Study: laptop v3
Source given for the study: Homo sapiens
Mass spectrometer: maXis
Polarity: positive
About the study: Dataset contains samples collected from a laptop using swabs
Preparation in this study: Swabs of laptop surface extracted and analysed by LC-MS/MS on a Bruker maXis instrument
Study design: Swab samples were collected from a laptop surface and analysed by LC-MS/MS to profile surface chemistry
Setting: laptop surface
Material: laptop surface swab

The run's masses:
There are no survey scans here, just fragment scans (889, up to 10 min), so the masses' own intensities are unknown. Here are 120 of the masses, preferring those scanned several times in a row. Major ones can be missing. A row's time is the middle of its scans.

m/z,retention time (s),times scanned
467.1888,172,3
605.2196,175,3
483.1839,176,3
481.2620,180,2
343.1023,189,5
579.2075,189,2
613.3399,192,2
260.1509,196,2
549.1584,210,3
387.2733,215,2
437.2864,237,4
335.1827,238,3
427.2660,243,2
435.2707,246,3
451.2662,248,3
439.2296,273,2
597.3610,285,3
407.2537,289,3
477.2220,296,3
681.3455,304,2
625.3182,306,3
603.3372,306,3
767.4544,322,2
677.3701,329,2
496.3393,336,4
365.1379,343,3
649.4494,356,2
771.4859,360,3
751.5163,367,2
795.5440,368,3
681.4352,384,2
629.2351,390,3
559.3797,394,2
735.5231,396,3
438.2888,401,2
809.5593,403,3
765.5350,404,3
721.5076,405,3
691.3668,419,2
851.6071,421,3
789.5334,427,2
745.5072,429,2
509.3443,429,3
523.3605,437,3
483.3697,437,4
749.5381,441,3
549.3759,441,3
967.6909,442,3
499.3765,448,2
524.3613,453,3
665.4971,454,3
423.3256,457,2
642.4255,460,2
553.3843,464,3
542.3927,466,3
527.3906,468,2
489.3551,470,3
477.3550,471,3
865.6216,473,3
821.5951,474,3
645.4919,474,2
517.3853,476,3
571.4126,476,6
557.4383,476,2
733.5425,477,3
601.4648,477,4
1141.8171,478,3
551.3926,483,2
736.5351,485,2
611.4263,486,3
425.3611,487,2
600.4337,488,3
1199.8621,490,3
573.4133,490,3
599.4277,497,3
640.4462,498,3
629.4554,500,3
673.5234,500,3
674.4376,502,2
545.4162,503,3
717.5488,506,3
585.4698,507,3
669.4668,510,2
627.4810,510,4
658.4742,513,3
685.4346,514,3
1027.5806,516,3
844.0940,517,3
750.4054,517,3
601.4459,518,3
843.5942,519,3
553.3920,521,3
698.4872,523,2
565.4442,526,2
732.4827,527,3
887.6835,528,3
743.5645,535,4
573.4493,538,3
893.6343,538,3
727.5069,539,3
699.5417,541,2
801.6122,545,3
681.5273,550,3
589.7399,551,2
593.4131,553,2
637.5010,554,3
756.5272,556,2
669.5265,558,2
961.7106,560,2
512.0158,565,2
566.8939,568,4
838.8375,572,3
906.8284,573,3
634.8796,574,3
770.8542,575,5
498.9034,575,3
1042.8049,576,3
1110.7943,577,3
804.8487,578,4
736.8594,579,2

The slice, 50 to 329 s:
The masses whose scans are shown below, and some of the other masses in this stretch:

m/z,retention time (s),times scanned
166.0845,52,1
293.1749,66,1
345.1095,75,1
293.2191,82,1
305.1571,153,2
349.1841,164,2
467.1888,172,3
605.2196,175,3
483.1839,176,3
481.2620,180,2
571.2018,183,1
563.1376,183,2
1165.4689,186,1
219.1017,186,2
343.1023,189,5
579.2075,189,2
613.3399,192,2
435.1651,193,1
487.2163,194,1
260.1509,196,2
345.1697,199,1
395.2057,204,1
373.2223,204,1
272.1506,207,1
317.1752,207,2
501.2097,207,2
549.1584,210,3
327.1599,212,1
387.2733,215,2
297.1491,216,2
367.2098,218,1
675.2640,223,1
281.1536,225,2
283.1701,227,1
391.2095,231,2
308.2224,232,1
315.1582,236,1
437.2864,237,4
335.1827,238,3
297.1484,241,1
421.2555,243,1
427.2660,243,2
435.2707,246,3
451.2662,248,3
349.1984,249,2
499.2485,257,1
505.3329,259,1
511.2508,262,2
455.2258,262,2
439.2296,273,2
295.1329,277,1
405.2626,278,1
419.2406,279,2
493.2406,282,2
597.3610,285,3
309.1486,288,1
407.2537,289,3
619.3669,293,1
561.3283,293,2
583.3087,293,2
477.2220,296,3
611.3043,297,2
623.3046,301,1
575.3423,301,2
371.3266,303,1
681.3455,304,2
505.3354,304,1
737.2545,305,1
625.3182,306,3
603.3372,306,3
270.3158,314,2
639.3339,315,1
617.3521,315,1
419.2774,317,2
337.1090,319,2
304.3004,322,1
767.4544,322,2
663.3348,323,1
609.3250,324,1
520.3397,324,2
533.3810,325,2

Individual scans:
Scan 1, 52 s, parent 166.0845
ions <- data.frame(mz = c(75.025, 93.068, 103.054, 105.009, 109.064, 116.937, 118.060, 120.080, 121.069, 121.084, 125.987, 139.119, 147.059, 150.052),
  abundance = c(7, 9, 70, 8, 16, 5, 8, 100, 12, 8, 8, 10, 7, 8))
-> Mass differences fit CH2O2 to 120.080. By mass alone: 120.080 C8H10N+, 103.054 C8H7+.

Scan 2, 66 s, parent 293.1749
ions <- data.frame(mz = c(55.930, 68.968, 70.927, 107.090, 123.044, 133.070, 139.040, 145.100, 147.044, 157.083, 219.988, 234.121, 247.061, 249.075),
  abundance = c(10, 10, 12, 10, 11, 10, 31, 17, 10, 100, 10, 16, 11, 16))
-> Ion formula probably C17H25O4+. Much of the strong signal is not assigned to this ion.

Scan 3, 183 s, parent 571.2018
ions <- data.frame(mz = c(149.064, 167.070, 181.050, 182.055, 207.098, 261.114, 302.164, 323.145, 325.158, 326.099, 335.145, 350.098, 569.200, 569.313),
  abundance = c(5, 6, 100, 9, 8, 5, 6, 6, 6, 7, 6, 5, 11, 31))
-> Ion formula probably C26H35O14+. (p = 0.60)

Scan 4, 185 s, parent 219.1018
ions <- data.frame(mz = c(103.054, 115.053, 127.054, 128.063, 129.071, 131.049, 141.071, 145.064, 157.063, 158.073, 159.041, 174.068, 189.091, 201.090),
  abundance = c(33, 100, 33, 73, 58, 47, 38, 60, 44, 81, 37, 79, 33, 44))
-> Ion formula C13H15O3+; adduct and structure open. (p = 1.00)

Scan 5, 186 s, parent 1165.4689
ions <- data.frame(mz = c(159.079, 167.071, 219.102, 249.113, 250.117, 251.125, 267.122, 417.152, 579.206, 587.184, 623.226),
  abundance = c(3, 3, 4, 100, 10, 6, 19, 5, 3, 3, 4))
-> Ion formula C56H77O26+; adduct and structure open. This scan alone may not settle the call. (p = 0.98)

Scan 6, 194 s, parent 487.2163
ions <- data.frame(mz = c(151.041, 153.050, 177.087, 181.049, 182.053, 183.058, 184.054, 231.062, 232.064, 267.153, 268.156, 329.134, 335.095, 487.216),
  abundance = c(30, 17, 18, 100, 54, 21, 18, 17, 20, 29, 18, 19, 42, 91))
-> Unassigned.

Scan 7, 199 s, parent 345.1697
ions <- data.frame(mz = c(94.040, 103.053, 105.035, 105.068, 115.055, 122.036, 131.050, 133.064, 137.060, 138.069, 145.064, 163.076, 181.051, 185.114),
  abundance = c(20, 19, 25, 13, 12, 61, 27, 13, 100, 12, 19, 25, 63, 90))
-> Assigned product ions: 137.060 C8H9O2+, 131.050 C9H7O+. C20H25O5+; most likely C20H24O5 as [M+H]+. No structure assigned. (p = 0.80).
Chance of each structure for C20H24O5 [M+H]+: 3,4-Divanillyltetrahydrofuran, COc1cc(CC2COCC2Cc2ccc(O)c(OC)c2)ccc1O: 0.14 | other: 0.86

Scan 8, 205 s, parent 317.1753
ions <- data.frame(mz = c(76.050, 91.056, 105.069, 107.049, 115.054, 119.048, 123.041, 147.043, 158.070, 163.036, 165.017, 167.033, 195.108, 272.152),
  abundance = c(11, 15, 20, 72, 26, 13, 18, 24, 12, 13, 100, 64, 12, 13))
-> Ion formula C19H25O4+; adduct and structure open. (p = 0.91)

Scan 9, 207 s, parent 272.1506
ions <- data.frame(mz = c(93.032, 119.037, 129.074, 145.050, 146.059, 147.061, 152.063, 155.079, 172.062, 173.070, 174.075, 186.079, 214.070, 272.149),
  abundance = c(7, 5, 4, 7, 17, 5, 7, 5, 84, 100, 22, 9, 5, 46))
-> [M+H]+ of C14H17N5O, probably 1,N6-4-Oxo-(2E)-nonenal-adenine, CCCCCC(=O)Cc1cnc2c3[nH]cnc3ncn12. (p = 0.83). Class: Imidazopyrimidines.
Chance of each structure for C14H17N5O [M+H]+: 1,N6-4-Oxo-(2E)-nonenal-adenine, CCCCCC(=O)Cc1cnc2c3[nH]cnc3ncn12: 0.83 | other: 0.17

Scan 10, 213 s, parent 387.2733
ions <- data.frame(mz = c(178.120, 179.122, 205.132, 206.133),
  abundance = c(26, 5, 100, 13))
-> Ion formula C20H36N4NaO2+; adduct and structure open. (p = 0.98)

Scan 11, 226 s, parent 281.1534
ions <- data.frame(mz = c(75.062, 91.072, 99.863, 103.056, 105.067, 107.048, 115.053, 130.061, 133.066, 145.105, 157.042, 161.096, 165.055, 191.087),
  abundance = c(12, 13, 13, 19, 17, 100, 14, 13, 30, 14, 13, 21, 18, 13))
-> Fragment formulas: 161.096 C11H13O+, 115.053 C9H7+, 107.048 C7H7O+. Ion formula C19H21O2+; adduct and structure open. Much of the strong signal is not assigned to this ion.

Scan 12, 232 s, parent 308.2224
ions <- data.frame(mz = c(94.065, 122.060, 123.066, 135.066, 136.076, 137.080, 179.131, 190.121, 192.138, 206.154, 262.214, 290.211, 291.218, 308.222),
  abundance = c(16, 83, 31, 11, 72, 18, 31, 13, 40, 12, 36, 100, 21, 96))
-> C18H30NO3+; most likely C18H29NO3 as [M+H]+. No structure assigned. (p = 0.98) Class: Pyridines and derivatives.

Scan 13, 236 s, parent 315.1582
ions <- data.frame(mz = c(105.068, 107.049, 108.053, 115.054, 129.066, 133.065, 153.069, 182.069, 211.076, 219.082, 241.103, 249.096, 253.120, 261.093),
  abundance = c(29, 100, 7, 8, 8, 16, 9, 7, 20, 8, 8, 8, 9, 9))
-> C19H23O4+; most likely C19H22O4 as [M+H]+. No structure assigned. (p = 0.92).
Chance of each structure for C19H22O4 [M+H]+: Platyphyllonol, O=C(CCc1ccc(O)cc1)CC(O)CCc1ccc(O)cc1: 0.43 | Oc1ccc2cc1Oc1ccc(cc1)CCC(O)CC(O)CC2: 0.08 | 2-(4-hydroxyphenyl)-6-[2-(4-hydroxyphenyl)ethyl]oxan-4-ol, Oc1ccc(CCC2CC(O)CC(c3ccc(O)cc3)O2)cc1: 0.04 | other: 0.45

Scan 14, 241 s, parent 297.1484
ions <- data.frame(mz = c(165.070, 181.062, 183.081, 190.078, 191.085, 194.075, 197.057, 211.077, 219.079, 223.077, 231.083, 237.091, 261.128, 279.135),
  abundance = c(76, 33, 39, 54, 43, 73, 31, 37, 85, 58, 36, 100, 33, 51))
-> Mass differences fit 2 H2O to 261.128. Ion formula probably C19H21O3+. This scan alone may not settle the call.

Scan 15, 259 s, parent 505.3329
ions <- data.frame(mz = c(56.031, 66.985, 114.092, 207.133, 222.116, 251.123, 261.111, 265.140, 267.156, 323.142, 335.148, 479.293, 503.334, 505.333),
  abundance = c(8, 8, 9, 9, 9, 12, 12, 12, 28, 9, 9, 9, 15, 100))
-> By mass alone: 114.092 C6H12NO+.

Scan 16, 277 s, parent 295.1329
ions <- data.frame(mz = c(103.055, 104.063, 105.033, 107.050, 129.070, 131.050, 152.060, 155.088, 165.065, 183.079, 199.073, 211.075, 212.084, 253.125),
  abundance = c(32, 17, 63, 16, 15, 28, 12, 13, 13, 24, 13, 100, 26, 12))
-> Peaks explained: 211.075 C14H11O2+, 131.050 C9H7O+, 105.033 C7H5O+. C19H19O3+; most likely C19H18O3 as [M+H]+. No structure assigned. (p = 0.79)

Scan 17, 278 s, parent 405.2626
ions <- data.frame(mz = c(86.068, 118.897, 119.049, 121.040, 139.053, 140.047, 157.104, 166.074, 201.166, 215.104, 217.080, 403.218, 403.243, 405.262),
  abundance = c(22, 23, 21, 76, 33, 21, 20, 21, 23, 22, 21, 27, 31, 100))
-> Not annotated.

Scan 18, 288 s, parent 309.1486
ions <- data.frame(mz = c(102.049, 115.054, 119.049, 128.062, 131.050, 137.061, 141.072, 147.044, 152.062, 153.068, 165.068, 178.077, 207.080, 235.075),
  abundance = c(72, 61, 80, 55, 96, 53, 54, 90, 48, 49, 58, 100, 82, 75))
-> Ion formula C20H21O3+; adduct and structure open. (p = 0.94)

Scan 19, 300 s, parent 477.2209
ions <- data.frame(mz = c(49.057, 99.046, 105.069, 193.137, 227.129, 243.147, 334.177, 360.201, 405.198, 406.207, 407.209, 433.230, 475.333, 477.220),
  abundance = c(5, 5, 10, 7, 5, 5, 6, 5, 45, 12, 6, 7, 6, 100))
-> Mass differences fit CO2 to 433.230. Assigned ions: 433.230 C21H34N2NaO6+, 405.198 C19H30N2NaO6+, 105.069 C8H9+. Ion formula probably C22H34N2NaO8+. (p = 0.58).
Chance of each structure for C22H34N2O8 [M+Na]+: C=CC(=O)OCCOC(=O)NCC1(C)CC(NC(=O)OCCOC(=O)C=C)CC(C)(C)C1: 0.38 | other: 0.62

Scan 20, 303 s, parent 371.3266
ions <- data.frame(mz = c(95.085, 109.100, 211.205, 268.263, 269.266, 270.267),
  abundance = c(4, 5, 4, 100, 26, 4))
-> Ion formula C21H43N2O3+; adduct and structure open. (p = 1.00)

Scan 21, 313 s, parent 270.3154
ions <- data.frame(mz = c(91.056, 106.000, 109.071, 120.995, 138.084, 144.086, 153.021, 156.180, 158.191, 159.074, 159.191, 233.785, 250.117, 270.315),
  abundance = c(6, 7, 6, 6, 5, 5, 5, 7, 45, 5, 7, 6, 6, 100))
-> Ion formula C18H40N+; adduct and structure open.

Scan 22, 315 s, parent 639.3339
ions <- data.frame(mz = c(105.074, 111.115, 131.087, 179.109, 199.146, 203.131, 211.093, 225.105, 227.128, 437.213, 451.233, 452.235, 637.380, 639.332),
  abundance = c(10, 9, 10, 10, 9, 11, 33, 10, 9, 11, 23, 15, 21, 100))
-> Ion formula probably C31H52NaO12+. Another ion of the same compound would help confirm this.

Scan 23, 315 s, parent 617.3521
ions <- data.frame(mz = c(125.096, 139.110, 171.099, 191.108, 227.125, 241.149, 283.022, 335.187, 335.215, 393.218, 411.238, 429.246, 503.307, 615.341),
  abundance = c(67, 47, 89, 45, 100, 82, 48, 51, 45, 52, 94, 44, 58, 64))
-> Ion formula probably C31H53O12+. This scan alone may not settle the call.

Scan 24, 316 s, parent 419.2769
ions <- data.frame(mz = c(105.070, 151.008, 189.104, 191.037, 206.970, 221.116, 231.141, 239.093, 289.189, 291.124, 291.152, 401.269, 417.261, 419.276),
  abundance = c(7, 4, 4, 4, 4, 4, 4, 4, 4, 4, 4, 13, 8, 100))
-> Ion formula probably C25H39O5+. This scan alone may not settle the call.

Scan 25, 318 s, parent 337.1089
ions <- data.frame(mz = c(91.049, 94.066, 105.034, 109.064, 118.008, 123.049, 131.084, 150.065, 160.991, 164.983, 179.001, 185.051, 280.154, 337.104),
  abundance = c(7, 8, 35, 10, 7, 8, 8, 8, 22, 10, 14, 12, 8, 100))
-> By mass alone: 94.066 C6H8N+.

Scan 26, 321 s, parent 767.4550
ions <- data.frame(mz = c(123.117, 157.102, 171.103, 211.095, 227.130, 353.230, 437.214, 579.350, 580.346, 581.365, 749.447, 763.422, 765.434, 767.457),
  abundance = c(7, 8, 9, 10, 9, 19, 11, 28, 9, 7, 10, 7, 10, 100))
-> Mass differences fit H2O to 749.447. By mass alone: 157.102 C12H13+, 123.117 C9H15+.

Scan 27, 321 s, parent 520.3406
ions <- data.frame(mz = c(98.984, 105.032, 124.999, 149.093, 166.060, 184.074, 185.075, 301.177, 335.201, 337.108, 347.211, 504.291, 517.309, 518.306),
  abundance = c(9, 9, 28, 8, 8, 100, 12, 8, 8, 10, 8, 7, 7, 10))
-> Fragment formulas: 184.074 C5H15NO4P+, 124.999 C2H6O4P+. Tentatively the lipid LPC 18:2 (C26H50NO7P, [M+H]+). (p = 0.53)

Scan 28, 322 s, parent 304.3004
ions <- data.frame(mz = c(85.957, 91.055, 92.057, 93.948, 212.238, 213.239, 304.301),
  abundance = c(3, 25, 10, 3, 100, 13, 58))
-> Likely Benzododecinium, CCCCCCCCCCCC[N+](C)(C)Cc1ccccc1 or a close isomer (C21H38N, [M]+). (p = 0.90) Class: Benzene and substituted derivatives. This scan alone may not settle the call.

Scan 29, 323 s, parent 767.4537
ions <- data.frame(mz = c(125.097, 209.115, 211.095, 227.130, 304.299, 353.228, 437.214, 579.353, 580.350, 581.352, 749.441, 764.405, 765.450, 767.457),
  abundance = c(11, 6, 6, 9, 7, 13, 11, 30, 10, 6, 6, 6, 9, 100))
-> Mass differences fit H2O to 749.441. By mass alone: 125.097 C8H13O+.

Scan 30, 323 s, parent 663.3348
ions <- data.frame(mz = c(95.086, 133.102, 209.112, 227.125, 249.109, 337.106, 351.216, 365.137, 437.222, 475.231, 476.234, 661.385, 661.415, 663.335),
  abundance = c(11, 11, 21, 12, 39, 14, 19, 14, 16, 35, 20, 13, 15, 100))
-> By mass alone: 133.102 C10H13+, 95.086 C7H11+.

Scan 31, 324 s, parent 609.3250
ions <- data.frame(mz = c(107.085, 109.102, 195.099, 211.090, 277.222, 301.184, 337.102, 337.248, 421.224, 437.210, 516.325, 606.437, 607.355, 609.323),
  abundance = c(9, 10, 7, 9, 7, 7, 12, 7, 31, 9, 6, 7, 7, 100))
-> By mass alone: 109.102 C8H13+, 107.085 C8H11+.

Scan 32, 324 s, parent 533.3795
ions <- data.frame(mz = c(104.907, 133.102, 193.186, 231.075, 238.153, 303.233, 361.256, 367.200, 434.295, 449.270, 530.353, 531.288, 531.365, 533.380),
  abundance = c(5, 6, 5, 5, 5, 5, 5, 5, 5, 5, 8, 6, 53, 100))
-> By mass alone: 133.102 C10H13+.

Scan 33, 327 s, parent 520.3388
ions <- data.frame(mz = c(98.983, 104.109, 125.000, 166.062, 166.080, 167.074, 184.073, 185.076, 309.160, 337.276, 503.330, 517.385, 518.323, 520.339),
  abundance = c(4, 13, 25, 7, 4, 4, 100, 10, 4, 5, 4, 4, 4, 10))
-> C26H51NO7P+; most likely C26H50NO7P as [M+H]+. No structure assigned. (p = 0.90) Class: Glycerophospholipids. This scan alone may not settle the call.

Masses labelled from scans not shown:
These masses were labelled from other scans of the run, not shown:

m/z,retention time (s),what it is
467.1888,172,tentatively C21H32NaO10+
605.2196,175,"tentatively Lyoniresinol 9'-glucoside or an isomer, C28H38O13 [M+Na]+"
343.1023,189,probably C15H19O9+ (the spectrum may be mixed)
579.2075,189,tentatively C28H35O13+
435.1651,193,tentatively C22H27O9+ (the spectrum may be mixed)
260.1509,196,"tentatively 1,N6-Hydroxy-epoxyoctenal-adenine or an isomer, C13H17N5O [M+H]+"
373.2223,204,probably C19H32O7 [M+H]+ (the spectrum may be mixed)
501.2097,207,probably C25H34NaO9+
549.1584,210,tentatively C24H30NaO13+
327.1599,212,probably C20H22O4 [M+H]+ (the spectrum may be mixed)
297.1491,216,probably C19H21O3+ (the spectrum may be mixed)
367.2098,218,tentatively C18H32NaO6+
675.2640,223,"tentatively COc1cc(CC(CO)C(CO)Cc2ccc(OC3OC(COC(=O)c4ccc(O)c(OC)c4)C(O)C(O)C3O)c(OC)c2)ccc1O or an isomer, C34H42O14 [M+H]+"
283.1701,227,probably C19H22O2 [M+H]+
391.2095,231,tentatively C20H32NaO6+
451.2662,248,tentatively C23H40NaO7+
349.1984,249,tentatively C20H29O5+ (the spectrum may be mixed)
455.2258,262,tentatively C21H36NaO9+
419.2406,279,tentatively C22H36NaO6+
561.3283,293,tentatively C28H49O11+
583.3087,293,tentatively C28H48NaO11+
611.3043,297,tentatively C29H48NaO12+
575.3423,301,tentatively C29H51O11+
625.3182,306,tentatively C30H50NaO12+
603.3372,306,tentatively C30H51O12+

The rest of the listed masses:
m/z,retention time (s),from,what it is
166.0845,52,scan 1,unlabelled
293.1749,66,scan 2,tentatively C17H25O4+ (the spectrum may be mixed)
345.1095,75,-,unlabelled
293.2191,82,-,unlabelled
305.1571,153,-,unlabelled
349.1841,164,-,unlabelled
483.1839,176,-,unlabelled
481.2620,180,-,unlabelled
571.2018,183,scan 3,tentatively C26H35O14+
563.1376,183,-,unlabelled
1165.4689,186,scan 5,probably C56H77O26+
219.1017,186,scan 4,C13H15O3+
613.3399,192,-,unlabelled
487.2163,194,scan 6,unlabelled
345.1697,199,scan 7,probably C20H24O5 [M+H]+
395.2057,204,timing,probably [M+Na]+ of the molecule that gives 373.2223 (C19H32O7)
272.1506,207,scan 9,"likely 1,N6-4-Oxo-(2E)-nonenal-adenine, C14H17N5O [M+H]+"
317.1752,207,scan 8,C19H25O4+
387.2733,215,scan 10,C20H36N4NaO2+
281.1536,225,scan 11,probably C19H21O2+ (the spectrum may be mixed)
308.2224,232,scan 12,probably C18H29NO3 [M+H]+
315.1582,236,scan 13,probably C19H22O4 [M+H]+
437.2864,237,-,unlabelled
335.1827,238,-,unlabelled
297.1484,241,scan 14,tentatively C19H21O3+
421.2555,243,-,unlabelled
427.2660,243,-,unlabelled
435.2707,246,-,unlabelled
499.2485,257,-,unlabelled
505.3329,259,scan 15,unlabelled
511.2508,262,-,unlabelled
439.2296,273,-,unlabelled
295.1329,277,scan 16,probably C19H18O3 [M+H]+
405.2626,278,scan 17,unlabelled
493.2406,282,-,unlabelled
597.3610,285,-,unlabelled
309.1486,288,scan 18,C20H21O3+
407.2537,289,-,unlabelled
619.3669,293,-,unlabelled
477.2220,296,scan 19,tentatively C22H34N2NaO8+
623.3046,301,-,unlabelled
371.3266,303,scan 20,C21H43N2O3+
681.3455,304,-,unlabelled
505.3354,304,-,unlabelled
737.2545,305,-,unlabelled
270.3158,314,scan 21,probably C18H40N+
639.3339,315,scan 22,tentatively C31H52NaO12+
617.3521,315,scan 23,tentatively C31H53O12+
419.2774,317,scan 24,tentatively C25H39O5+
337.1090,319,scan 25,unlabelled
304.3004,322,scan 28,"likely Benzododecinium or an isomer, C21H38N [M]+, usually a lab contaminant"
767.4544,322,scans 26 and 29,unlabelled
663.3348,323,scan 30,unlabelled
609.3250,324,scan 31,unlabelled
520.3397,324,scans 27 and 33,"tentatively LPC 18:2, C26H50NO7P [M+H]+"
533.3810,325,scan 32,unlabelled

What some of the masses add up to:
- At 204 s, 2 masses probably come from one molecule, C19H32O7: 373.2223 [M+H]+ and 395.2057 [M+Na]+.